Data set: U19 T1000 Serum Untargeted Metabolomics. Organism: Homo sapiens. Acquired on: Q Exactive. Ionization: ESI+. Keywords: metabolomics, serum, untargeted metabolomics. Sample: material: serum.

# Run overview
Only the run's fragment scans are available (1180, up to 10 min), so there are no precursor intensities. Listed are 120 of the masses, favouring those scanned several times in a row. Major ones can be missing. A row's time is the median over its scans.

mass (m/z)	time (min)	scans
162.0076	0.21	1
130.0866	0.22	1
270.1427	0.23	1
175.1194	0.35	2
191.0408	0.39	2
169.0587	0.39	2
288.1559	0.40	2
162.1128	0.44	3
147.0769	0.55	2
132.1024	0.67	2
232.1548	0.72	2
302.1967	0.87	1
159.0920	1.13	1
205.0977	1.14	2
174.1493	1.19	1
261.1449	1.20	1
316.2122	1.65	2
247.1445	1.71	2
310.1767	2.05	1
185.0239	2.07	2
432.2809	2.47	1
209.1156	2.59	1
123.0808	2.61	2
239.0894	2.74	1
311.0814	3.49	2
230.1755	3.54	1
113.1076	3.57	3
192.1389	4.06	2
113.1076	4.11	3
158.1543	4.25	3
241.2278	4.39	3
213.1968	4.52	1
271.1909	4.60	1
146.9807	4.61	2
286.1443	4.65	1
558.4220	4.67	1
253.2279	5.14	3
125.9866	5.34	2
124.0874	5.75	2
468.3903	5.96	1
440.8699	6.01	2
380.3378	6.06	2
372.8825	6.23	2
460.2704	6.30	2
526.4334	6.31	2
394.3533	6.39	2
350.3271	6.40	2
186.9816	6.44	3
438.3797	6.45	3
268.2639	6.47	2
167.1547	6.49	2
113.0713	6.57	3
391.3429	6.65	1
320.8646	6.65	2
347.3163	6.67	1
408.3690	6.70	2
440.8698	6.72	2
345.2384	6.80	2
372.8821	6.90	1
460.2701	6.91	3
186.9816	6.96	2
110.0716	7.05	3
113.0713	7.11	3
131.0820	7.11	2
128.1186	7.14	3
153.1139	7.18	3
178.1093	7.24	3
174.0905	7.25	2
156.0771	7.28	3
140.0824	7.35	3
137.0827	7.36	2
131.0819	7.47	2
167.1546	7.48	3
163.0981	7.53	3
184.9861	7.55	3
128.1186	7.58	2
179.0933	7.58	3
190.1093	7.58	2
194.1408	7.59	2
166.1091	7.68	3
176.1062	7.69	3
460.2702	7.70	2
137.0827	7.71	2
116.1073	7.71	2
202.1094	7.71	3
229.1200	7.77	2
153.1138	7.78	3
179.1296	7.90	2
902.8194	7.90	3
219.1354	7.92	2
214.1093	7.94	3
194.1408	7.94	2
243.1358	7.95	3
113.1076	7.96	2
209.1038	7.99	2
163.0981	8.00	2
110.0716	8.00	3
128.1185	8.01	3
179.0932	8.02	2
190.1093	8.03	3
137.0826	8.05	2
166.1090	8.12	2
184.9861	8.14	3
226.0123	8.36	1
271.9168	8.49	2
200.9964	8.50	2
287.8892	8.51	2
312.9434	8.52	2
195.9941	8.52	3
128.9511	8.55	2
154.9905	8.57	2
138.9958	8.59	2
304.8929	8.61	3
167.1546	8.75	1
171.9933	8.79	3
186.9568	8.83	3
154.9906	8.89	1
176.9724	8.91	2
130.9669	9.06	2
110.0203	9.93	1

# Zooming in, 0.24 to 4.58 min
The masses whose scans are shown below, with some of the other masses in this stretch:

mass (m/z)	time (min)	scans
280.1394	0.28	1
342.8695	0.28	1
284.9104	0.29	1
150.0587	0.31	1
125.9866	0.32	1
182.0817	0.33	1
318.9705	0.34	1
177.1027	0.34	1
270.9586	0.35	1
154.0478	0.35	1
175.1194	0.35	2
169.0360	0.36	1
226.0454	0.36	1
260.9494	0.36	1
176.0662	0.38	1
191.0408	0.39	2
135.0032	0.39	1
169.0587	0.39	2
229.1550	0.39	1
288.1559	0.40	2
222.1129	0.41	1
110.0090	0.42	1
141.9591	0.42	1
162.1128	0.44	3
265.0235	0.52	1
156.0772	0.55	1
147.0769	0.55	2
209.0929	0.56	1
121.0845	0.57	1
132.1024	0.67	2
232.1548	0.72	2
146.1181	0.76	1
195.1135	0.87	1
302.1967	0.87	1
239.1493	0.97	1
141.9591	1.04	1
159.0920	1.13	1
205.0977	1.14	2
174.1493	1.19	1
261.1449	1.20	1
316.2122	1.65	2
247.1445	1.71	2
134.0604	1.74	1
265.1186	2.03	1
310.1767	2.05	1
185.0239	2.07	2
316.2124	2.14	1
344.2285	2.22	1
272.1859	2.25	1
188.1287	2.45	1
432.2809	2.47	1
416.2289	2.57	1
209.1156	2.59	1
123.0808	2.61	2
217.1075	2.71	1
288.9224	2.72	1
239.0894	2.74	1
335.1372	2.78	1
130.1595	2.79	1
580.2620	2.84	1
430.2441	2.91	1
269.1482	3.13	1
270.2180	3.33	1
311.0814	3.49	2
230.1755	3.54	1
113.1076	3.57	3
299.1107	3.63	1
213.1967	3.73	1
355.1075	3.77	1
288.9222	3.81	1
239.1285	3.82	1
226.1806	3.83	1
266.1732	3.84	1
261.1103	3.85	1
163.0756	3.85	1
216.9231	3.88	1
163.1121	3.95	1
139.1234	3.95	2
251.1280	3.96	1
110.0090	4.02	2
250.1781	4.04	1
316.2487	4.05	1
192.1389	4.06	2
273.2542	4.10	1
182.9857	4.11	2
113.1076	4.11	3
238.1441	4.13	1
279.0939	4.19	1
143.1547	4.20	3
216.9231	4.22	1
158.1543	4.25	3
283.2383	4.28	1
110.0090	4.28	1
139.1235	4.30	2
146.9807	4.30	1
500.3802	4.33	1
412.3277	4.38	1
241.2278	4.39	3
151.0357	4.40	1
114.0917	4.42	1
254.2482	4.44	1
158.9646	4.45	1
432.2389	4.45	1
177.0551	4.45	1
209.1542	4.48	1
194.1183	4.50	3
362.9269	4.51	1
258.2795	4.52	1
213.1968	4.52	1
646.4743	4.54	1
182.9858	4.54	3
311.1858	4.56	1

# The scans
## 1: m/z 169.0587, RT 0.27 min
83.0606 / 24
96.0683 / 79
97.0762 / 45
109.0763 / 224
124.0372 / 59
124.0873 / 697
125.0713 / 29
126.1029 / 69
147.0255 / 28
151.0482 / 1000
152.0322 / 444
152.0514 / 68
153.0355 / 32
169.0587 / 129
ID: C5H10N2O3, seen as [M+Na]+; assigned to Glutamine, NC(=O)CCC(N)C(=O)O. Estimated probability 0.94. Class: Carboxylic acids and derivatives.
Possible structures for C5H10N2O3 [M+Na]+ (probability): Glutamine, NC(=O)CCC(N)C(=O)O (94%); other (6%)
Annotated peaks: 124.0372 C4H7NNaO2+ (CH3NO lost); 151.0482 C5H8N2NaO2+ (H2O lost); 152.0322 C5H7NNaO3+ (NH3 lost); 169.0587 C5H10N2NaO3+ (precursor)

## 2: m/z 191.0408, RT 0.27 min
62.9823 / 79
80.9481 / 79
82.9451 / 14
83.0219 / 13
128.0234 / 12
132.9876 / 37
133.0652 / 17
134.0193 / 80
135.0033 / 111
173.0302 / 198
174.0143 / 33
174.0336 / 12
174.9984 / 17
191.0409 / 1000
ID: Comes out with scan 1, and the two masses fit one molecule, C5H10N2O3, as [M+Na]+ there and [M+2Na-H]+ here. From this scan alone: Precursor loses NH3 to 174.0143, H2O to 173.0302. No confident formula. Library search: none.

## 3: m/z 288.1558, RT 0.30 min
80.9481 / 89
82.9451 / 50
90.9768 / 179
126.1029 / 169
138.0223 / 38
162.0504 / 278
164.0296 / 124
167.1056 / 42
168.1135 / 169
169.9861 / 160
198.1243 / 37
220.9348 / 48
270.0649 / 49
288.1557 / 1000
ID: Ion formula probably C12H22N3O5+. The call may need more than this one scan. Estimated probability 0.63.
Possible structures for C12H21N3O5 [M+H]+ (probability): NCCCCC(NC(=O)C1CCCN1C(=O)O)C(=O)O (39%); other (61%)
Annotated peaks: 126.1029 C6H12N3+; 162.0504 C4H8N3O4+; 164.0296 C3H6N3O5+; 167.1056 C8H13N3O+•; 168.1135 C8H14N3O+; 198.1243 C9H16N3O2+ (C3H6O3 lost); 288.1557 C12H22N3O5+ (precursor)

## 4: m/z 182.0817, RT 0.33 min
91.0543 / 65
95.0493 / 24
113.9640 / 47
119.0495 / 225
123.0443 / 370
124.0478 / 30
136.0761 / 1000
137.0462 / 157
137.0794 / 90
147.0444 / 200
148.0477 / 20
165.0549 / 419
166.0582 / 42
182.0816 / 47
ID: [M+H]+, C9H11NO3, C(=O)(O)C(N)Cc1ccc(O)cc1, Tyrosine [level 2].
Annotated peaks: 91.0543 C7H7+ (C2H5NO3 lost); 95.0493 C6H7O+ (C3H5NO2 lost); 119.0495 C8H7O+ (CH5NO2 lost); 123.0443 C7H7O2+ (C2H5NO lost); 136.0761 C8H10NO+ (CH2O2 lost); 147.0444 C9H7O2+ (H2O + NH3 lost); 165.0549 C9H9O3+ (NH3 lost); 182.0816 C9H12NO3+ (precursor)

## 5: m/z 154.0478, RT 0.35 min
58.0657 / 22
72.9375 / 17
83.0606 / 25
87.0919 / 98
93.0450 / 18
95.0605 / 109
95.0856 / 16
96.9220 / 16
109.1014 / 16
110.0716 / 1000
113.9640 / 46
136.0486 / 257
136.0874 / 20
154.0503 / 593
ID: No confident formula. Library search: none.

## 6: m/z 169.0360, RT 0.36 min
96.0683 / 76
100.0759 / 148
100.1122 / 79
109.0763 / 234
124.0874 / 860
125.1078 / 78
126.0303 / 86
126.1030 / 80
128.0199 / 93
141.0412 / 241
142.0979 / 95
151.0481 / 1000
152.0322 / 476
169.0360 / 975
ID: Ion formula C5H5N4O3+; adduct and structure open. Some main peaks are unassigned, so the spectrum may be mixed.

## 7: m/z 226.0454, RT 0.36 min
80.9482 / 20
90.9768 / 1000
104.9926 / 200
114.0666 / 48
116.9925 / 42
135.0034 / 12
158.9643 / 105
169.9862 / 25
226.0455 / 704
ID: Appears at about the same time as scan 4, and the two masses fit one molecule, C9H11NO3, as [M+H]+ there and [M+2Na-H]+ here. Going by this scan only: Likely inorganic or metal-containing ion. Estimated probability 0.80.

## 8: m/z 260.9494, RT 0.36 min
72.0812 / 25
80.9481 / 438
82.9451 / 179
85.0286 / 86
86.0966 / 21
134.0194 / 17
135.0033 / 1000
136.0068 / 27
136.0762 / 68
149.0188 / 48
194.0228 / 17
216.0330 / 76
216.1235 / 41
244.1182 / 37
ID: No confident formula. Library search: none.

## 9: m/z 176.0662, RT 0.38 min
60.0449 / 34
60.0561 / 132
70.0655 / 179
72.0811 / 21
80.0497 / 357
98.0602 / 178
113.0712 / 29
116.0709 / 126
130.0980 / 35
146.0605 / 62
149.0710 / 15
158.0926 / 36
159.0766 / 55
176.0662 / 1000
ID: Ion formula probably C5H10N3O4+. May be an in-source fragment.

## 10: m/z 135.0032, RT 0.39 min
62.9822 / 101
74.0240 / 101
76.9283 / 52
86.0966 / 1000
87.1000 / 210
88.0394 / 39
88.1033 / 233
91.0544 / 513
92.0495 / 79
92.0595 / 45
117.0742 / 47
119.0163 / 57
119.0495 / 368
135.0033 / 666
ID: No confident formula. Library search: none.

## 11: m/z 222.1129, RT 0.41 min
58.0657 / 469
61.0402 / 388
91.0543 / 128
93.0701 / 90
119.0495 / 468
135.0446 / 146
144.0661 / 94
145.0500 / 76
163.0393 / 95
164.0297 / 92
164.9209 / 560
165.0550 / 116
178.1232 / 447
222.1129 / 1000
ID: Ion formula C12H16NO3+; adduct and structure open. Estimated probability 1.00.
Annotated peaks: 58.0657 C3H8N+; 91.0543 C7H7+; 93.0701 C7H9+; 119.0495 C8H7O+; 135.0446 C8H7O2+ (C4H9NO lost); 144.0661 C6H10NO3+ (C6H6 lost); 163.0393 C9H7O3+ (C3H9N lost); 165.0550 C9H9O3+ (C3H7N lost); 178.1232 C11H16NO+ (CO2 lost); 222.1129 C12H16NO3+ (precursor)

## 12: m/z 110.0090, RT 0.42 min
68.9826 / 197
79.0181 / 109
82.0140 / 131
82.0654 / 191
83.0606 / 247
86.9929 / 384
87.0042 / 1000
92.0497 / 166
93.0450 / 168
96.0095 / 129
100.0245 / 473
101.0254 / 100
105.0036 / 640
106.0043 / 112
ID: Reads as magnesium adduct ion (MgC3H4NO2+). Estimated probability 0.96.

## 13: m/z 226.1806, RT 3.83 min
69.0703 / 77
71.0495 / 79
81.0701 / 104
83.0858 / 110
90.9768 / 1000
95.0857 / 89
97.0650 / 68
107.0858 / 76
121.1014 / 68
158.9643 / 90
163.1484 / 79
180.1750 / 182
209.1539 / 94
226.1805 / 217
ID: Ion formula probably C13H24NO2+. Some main peaks are unassigned, so the spectrum may be mixed.

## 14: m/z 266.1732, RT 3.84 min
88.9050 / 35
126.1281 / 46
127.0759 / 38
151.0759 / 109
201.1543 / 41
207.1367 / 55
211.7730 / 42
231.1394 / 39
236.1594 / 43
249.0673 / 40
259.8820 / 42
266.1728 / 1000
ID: Ion formula C13H25NNaO3+; adduct and structure open. Another ion of the same compound would help confirm this.

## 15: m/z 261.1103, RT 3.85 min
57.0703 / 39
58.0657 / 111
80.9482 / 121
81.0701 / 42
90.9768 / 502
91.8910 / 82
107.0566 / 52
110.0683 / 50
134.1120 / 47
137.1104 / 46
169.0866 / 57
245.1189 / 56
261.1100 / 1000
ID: Ion formula C13H18NaO4+; adduct and structure open. Another ion of the same compound would help confirm this.

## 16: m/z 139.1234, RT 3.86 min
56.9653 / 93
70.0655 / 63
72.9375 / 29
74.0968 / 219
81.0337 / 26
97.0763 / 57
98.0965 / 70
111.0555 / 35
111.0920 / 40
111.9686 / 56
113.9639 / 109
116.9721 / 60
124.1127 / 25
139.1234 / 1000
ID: Ion formula probably C8H15N2+. The call may need more than this one scan.

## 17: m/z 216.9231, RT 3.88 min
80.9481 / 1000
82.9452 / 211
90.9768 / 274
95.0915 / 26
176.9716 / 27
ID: Reads as salt cluster ion (C2O2ClF3Na3+). Estimated probability 0.97.

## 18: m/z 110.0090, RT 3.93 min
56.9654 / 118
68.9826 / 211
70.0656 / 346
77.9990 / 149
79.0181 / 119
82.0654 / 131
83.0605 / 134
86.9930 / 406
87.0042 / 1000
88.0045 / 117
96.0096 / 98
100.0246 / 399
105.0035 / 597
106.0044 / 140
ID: Reads as magnesium adduct ion (MgC3H4NO2+). Estimated probability 0.78.

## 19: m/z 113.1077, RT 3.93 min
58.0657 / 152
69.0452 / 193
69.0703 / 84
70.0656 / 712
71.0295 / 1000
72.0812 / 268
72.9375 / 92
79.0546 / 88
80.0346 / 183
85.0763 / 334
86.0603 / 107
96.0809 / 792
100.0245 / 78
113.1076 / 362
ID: Likely formula C6H12N2 ([M+H]+, ion C6H13N2+). Estimated probability 0.90.
Annotated peaks: 58.0657 C3H8N+ (C3H5N lost); 69.0452 C3H5N2+ (C3H8 lost); 69.0703 C5H9+ (CH4N2 lost); 70.0656 C4H8N+ (C2H5N lost); 72.0812 C4H10N+ (C2H3N lost); 85.0763 C4H9N2+ (C2H4 lost); 96.0809 C6H10N+ (NH3 lost); 113.1076 C6H13N2+ (precursor)

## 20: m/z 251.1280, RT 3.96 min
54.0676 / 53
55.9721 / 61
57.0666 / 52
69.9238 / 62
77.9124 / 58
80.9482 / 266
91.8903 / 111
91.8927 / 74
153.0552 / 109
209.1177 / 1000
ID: Ion formula C14H19O4+; adduct and structure open. This scan alone may not settle the call. Estimated probability 0.91.
Annotated peaks: 153.0552 C8H9O3+ (C6H10O lost); 209.1177 C12H17O3+ (C2H2O lost)

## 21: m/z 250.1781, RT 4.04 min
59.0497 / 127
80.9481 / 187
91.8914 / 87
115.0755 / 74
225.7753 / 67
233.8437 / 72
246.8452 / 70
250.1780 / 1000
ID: Ion formula C13H25NNaO2+; adduct and structure open. Another ion of the same compound would help confirm this.

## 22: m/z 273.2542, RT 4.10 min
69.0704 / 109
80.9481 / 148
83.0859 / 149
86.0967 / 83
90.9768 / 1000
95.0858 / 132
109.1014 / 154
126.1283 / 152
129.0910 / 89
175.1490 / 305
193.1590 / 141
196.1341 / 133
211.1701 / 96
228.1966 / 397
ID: Precursor loses C2H7N to 228.1966. By mass alone: 129.0910 C7H13O2+, 126.1283 C8H16N+, 109.1014 C8H13+, 95.0858 C7H11+, 86.0967 C5H12N+, 83.0859 C6H11+, 69.0704 C5H9+. No confident formula. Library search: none.

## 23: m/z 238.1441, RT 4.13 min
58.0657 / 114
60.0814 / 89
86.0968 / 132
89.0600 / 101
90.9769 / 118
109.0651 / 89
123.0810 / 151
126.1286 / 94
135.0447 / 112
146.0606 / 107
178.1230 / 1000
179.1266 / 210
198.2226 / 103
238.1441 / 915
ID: Ion formula probably C13H20NO3+. Estimated probability 0.81.
Annotated peaks: 58.0657 C3H8N+; 60.0814 C3H10N+; 86.0968 C5H12N+; 109.0651 C7H9O+; 123.0810 C8H11O+; 126.1286 C8H16N+; 135.0447 C8H7O2+; 178.1230 C11H16NO+ (C2H4O2 lost); 238.1441 C13H20NO3+ (precursor)

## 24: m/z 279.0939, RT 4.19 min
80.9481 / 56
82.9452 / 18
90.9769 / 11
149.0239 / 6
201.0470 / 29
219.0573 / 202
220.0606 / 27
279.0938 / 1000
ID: Ion formula probably C18H16OP+. This scan alone may not settle the call.

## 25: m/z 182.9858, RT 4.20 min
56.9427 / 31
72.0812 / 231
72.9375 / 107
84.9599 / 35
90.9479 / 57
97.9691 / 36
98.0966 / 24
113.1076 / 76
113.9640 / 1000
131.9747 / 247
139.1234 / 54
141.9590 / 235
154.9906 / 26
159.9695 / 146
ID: Likely inorganic or metal-containing ion. Estimated probability 0.80.

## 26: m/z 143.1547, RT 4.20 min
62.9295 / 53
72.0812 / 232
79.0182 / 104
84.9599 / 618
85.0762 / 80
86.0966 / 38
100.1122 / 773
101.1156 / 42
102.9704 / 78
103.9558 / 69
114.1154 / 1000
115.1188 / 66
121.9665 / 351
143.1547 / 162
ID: Likely formula C8H18N2 ([M+H]+, ion C8H19N2+). Estimated probability 0.75.
Annotated peaks: 72.0812 C4H10N+ (C4H9N lost); 85.0762 C4H9N2+ (C4H10 lost); 100.1122 C6H14N+ (C2H5N lost); 143.1547 C8H19N2+ (precursor)

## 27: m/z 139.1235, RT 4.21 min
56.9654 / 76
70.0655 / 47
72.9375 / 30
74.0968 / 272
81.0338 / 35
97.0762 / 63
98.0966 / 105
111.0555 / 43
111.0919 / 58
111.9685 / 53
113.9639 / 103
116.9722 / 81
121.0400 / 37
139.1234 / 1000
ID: Ion formula probably C8H15N2+. This scan alone may not settle the call. Estimated probability 0.72.
Annotated peaks: 70.0655 C4H8N+ (C4H7N lost); 74.0968 C4H12N+ (C4H3N lost); 97.0762 C5H9N2+ (C3H6 lost); 98.0966 C6H12N+ (C2H3N lost); 111.0919 C6H11N2+ (C2H4 lost); 139.1234 C8H15N2+ (precursor)

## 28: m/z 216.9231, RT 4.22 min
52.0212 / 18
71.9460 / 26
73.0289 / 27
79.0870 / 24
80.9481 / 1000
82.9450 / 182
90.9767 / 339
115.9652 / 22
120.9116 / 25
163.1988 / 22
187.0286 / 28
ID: Reads as salt cluster ion (C2O2ClF3Na3+). Estimated probability 0.97.

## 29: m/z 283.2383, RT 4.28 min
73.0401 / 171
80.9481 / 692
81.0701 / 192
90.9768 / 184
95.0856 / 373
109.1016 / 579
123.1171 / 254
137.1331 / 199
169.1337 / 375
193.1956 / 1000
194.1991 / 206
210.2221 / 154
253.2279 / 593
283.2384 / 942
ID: Likely formula C16H30N2O2 ([M+H]+, ion C16H31N2O2+). Estimated probability 0.84.
Annotated peaks: 73.0401 C2H5N2O+; 81.0701 C6H9+; 95.0856 C7H11+; 109.1016 C8H13+; 123.1171 C9H15+; 137.1331 C10H17+; 169.1337 C9H17N2O+; 193.1956 C14H25+ (C2H6N2O2 lost); 210.2221 C14H28N+ (C2H3NO2 lost); 253.2279 C15H29N2O+ (CH2O lost); 283.2384 C16H31N2O2+ (precursor)

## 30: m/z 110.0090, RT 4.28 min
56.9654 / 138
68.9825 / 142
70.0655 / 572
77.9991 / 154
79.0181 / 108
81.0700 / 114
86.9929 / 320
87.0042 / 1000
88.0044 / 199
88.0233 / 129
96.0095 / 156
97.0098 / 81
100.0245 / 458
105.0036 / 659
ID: Reads as magnesium adduct ion (MgC3H4NO2+). Estimated probability 0.78.

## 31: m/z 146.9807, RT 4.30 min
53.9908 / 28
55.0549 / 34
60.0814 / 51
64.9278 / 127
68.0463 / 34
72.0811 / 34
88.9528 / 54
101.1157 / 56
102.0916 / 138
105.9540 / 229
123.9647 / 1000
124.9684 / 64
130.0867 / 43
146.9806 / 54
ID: Likely inorganic or metal-containing ion. Estimated probability 0.80.

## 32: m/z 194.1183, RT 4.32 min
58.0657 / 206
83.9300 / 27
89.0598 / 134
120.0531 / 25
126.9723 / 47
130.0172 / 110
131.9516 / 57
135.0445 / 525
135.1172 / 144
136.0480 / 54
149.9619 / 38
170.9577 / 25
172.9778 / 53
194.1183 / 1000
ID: Ion formula probably C11H16NO2+. Estimated probability 0.66.
Possible structures for C11H16NO2 [M]+ (probability): (3-carboxyphenyl)methyl-trimethylazanium, C[N+](C)(C)Cc1cccc(C(=O)O)c1 (39%); (4-carboxyphenyl)methyl-trimethylazanium, C[N+](C)(C)Cc1ccc(C(=O)O)cc1 (5%); other (56%)
Annotated peaks: 58.0657 C3H8N+; 135.0445 C8H7O2+ (C3H9N lost); 135.1172 C10H15+ (CHNO2 lost); 194.1183 C11H16NO2+ (precursor)

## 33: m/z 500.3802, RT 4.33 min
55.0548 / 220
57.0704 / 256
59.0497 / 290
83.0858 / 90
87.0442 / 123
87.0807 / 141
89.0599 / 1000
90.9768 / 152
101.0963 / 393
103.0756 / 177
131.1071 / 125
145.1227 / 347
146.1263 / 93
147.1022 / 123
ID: [M+NH4]+ of C24H50O9; a weak lead is CCCCOCCOCCOCCOCCOCCOCCOCCOCCOCCCC or something close to it. Estimated probability 0.51.
Possible structures for C24H50O9 [M+NH4]+ (probability): CCCCOCCOCCOCCOCCOCCOCCOCCOCCOCCCC (28%); CCCCOCCOCCOCC(C)OCC(C)OCC(C)OCC(C)OCCOCCO (in silico) (3%); other (69%)
Annotated peaks: 55.0548 C4H7+; 57.0704 C4H9+; 59.0497 C3H7O+; 83.0858 C6H11+; 87.0442 C4H7O2+; 87.0807 C5H11O+; 89.0599 C4H9O2+; 101.0963 C6H13O+; 103.0756 C5H11O2+; 131.1071 C7H15O2+; 145.1227 C8H17O2+; 147.1022 C7H15O3+

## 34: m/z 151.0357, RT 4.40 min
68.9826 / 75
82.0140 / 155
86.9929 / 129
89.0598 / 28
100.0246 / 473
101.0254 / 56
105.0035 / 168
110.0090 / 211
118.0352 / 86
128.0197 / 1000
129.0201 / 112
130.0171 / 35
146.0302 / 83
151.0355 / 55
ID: Reads as magnesium adduct ion (MgC5H7N2O2+). Estimated probability 0.79.

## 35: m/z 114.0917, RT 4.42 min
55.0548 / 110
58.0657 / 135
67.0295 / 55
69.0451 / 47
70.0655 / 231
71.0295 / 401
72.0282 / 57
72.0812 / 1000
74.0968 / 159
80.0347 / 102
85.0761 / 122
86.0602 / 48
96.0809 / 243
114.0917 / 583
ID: Likely formula C6H11NO ([M+H]+, ion C6H12NO+). Estimated probability 0.87.
Possible structures for C6H11NO [M+H]+ (probability): 3-iminohexan-2-one, CCCC(=N)C(C)=O (8%); 2-Acetylpyrrolidine, CC(=O)C1CCCN1 (5%); 5-iminohexan-2-one, CC(=N)CCC(C)=O (3%); other (84%)
Annotated peaks: 55.0548 C4H7+ (C2H5NO lost); 58.0657 C3H8N+ (C3H4O lost); 70.0655 C4H8N+ (C2H4O lost); 72.0812 C4H10N+ (C2H2O lost); 86.0602 C4H8NO+ (C2H4 lost); 96.0809 C6H10N+ (H2O lost); 114.0917 C6H12NO+ (precursor)

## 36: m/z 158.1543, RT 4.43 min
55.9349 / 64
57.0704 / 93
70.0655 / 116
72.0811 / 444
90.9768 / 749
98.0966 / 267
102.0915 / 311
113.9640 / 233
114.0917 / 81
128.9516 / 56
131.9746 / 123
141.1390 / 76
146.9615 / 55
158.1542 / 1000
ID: Likely formula C9H19NO ([M+H]+, ion C9H20NO+). Estimated probability 0.90.
Possible structures for C9H19NO [M+H]+ (probability): N-(2-methylpropyl)pentanamide, CCCCC(=O)NCC(C)C (11%); 3-methyl-N-(2-methylpropyl)butanamide, CC(C)CNC(=O)CC(C)C (8%); N,N-dibutylformamide, CCCCN(C=O)CCCC (4%); other (77%)
Annotated peaks: 57.0704 C4H9+; 70.0655 C4H8N+ (C5H12O lost); 72.0811 C4H10N+ (C5H10O lost); 98.0966 C6H12N+ (C3H8O lost); 102.0915 C5H12NO+ (C4H8 lost); 114.0917 C6H12NO+ (C3H8 lost); 158.1542 C9H20NO+ (precursor)

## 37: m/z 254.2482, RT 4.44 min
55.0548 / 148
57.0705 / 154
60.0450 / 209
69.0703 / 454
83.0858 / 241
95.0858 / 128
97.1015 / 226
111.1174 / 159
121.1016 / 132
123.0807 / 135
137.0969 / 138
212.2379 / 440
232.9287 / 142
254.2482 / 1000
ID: Likely formula C16H31NO ([M+H]+, ion C16H32NO+). Estimated probability 0.89.
Possible structures for C16H31NO [M+H]+ (probability): N-[(E)-tetradec-2-enyl]acetamide, CCCCCCCCCCCC=CCNC(C)=O (22%); other (78%)
Annotated peaks: 55.0548 C4H7+; 57.0705 C4H9+; 60.0450 C2H6NO+; 69.0703 C5H9+; 83.0858 C6H11+; 95.0858 C7H11+; 97.1015 C7H13+; 111.1174 C8H15+; 121.1016 C9H13+; 123.0807 C8H11O+; 137.0969 C9H13O+; 212.2379 C14H30N+ (C2H2O lost); 254.2482 C16H32NO+ (precursor)

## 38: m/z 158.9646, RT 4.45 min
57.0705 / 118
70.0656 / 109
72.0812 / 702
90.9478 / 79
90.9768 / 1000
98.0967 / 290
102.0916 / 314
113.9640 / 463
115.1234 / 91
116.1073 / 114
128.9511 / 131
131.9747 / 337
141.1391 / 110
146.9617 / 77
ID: Likely salt cluster ion. This scan alone may not settle the call. Estimated probability 0.78.

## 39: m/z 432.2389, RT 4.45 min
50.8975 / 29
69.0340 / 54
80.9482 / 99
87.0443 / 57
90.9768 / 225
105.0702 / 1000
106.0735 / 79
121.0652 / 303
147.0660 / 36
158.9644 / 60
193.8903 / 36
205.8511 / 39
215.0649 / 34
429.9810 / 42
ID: Ion formula probably C24H34NO6+. This scan alone may not settle the call. Estimated probability 0.73.
Annotated peaks: 69.0340 C4H5O+; 87.0443 C4H7O2+; 105.0702 C8H9+; 121.0652 C8H9O+

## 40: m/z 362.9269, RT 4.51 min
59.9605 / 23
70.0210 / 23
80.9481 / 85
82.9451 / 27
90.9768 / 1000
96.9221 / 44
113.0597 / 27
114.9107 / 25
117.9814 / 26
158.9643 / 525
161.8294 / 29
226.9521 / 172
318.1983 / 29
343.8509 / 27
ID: Likely salt cluster ion. Estimated probability 0.94.

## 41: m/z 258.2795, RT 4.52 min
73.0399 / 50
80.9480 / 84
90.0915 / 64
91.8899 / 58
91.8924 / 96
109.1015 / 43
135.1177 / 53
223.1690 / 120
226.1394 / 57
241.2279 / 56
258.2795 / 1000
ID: Ion formula probably C16H36NO+. This scan alone may not settle the call.

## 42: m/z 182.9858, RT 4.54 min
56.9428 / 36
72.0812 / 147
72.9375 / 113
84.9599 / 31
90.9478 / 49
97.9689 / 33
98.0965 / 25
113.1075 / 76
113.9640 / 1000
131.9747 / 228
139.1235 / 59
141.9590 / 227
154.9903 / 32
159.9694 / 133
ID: Likely inorganic or metal-containing ion. Estimated probability 0.80.

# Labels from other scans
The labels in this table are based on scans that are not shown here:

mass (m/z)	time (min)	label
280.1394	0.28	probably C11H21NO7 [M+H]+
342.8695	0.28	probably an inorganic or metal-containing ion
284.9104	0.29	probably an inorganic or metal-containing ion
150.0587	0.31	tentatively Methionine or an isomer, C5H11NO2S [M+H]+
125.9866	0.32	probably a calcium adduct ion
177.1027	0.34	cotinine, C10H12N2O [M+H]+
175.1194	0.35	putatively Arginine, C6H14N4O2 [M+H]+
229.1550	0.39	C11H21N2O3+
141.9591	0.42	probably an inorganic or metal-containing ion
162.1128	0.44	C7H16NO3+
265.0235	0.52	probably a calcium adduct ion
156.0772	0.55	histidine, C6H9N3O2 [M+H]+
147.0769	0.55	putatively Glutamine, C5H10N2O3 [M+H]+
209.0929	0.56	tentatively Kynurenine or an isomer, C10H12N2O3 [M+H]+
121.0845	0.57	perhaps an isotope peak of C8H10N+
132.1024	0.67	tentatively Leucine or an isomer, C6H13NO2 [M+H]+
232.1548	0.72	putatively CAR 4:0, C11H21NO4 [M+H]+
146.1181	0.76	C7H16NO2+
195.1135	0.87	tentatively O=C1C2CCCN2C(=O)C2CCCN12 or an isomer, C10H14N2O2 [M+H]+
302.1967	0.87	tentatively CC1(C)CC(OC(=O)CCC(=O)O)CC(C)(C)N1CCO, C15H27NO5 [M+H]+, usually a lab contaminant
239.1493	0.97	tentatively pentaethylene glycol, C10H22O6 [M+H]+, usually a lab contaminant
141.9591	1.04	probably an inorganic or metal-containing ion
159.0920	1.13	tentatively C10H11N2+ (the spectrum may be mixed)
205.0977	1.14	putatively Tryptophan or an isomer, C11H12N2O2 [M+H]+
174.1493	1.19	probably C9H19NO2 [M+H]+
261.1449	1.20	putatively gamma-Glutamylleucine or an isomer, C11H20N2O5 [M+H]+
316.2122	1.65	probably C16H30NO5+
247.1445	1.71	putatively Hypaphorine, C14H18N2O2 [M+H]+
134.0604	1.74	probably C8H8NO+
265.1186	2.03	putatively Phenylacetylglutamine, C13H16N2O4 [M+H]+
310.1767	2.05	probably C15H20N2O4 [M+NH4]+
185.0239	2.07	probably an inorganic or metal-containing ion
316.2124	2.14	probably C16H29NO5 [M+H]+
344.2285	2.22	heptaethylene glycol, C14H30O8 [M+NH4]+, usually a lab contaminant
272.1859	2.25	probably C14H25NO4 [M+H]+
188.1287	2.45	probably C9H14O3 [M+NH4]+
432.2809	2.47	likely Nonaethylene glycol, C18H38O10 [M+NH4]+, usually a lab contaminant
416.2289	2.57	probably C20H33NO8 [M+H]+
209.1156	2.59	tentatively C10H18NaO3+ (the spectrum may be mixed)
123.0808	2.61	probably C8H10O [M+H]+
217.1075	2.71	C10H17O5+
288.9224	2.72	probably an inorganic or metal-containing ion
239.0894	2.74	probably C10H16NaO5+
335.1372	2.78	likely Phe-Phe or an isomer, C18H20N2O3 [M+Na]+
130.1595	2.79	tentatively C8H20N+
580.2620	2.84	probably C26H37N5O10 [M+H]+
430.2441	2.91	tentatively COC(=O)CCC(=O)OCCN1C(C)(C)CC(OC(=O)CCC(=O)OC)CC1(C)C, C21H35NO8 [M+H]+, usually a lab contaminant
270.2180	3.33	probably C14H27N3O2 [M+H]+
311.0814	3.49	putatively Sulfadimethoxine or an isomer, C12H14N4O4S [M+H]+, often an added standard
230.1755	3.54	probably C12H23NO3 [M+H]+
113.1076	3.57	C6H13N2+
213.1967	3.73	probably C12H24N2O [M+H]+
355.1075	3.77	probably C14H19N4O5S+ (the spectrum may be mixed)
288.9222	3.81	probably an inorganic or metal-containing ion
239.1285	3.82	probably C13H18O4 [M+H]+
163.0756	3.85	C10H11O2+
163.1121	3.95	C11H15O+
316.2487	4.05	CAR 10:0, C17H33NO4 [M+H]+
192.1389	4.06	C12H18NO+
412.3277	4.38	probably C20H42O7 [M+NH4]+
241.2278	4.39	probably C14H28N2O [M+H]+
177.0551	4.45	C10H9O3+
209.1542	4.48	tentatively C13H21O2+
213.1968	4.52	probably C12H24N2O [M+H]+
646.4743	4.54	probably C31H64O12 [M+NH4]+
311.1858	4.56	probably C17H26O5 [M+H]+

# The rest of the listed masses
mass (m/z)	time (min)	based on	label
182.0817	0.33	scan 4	putatively Tyrosine, C9H11NO3 [M+H]+
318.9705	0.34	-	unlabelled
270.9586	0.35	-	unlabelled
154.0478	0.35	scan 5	unlabelled
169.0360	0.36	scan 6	probably C5H5N4O3+ (the spectrum may be mixed)
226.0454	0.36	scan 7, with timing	probably [M+2Na-H]+ of the molecule that gives 182.0817 (putatively Tyrosine)
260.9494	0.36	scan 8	unlabelled
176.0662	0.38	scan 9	tentatively C5H10N3O4+
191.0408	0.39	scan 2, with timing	probably [M+2Na-H]+ of the molecule that gives 169.0587 (Glutamine)
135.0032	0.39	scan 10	unlabelled
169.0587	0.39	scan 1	Glutamine, C5H10N2O3 [M+Na]+
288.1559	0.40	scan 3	tentatively C12H22N3O5+
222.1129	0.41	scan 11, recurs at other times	C12H16NO3+ (perhaps background, or a peak's tail)
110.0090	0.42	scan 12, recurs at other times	probably a magnesium adduct ion (perhaps background, or a peak's tail)
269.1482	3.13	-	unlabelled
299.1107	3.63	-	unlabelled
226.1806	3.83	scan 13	tentatively C13H24NO2+ (the spectrum may be mixed)
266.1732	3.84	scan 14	probably C13H25NNaO3+
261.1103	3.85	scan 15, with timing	probably [M+Na]+ of the molecule that gives 239.1285 (C13H18O4)
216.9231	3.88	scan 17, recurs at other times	probably a salt cluster ion (perhaps background, or a peak's tail)
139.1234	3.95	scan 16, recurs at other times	tentatively C8H15N2+ (perhaps background, or a peak's tail)
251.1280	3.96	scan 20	probably C14H19O4+
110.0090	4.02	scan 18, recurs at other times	probably a magnesium adduct ion (perhaps background, or a peak's tail)
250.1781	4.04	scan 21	probably C13H25NNaO2+
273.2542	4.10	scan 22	unlabelled
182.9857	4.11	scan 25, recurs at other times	probably an inorganic or metal-containing ion (perhaps background, or a peak's tail)
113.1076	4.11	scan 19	probably C6H12N2 [M+H]+
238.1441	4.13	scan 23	tentatively C13H20NO3+
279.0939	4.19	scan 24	tentatively C18H16OP+
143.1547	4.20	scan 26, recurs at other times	probably C8H18N2 [M+H]+ (perhaps background, or a peak's tail)
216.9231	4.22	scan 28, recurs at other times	probably a salt cluster ion (perhaps background, or a peak's tail)
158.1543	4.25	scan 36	probably C9H19NO [M+H]+
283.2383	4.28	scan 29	probably C16H30N2O2 [M+H]+
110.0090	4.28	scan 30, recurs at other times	probably a magnesium adduct ion (perhaps background, or a peak's tail)
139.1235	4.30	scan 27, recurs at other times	tentatively C8H15N2+ (perhaps background, or a peak's tail)
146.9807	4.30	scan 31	probably an inorganic or metal-containing ion
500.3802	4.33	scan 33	tentatively CCCCOCCOCCOCCOCCOCCOCCOCCOCCOCCCC or an isomer, C24H50O9 [M+NH4]+, usually a lab contaminant
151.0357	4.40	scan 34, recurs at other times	probably a magnesium adduct ion (perhaps background, or a peak's tail)
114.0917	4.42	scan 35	probably C6H11NO [M+H]+
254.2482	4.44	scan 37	probably C16H31NO [M+H]+
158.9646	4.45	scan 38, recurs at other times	probably a salt cluster ion (perhaps background, or a peak's tail)
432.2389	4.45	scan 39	tentatively C24H34NO6+
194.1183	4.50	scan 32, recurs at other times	tentatively C11H16NO2+ (perhaps background, or a peak's tail)
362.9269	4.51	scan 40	probably a salt cluster ion
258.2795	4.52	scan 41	tentatively C16H36NO+
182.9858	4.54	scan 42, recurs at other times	probably an inorganic or metal-containing ion (perhaps background, or a peak's tail)

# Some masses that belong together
- At 0.33 min, 2 masses probably come from one molecule, putatively Tyrosine (C9H11NO3): 182.0817 [M+H]+ and 226.0454 [M+2Na-H]+.
- At 0.39 min, 2 masses probably come from one molecule, Glutamine (C5H10N2O3): 169.0587 [M+Na]+ and 191.0408 [M+2Na-H]+.
- At 3.82 min, 2 masses probably come from one molecule, C13H18O4: 239.1285 [M+H]+ and 261.1103 [M+Na]+.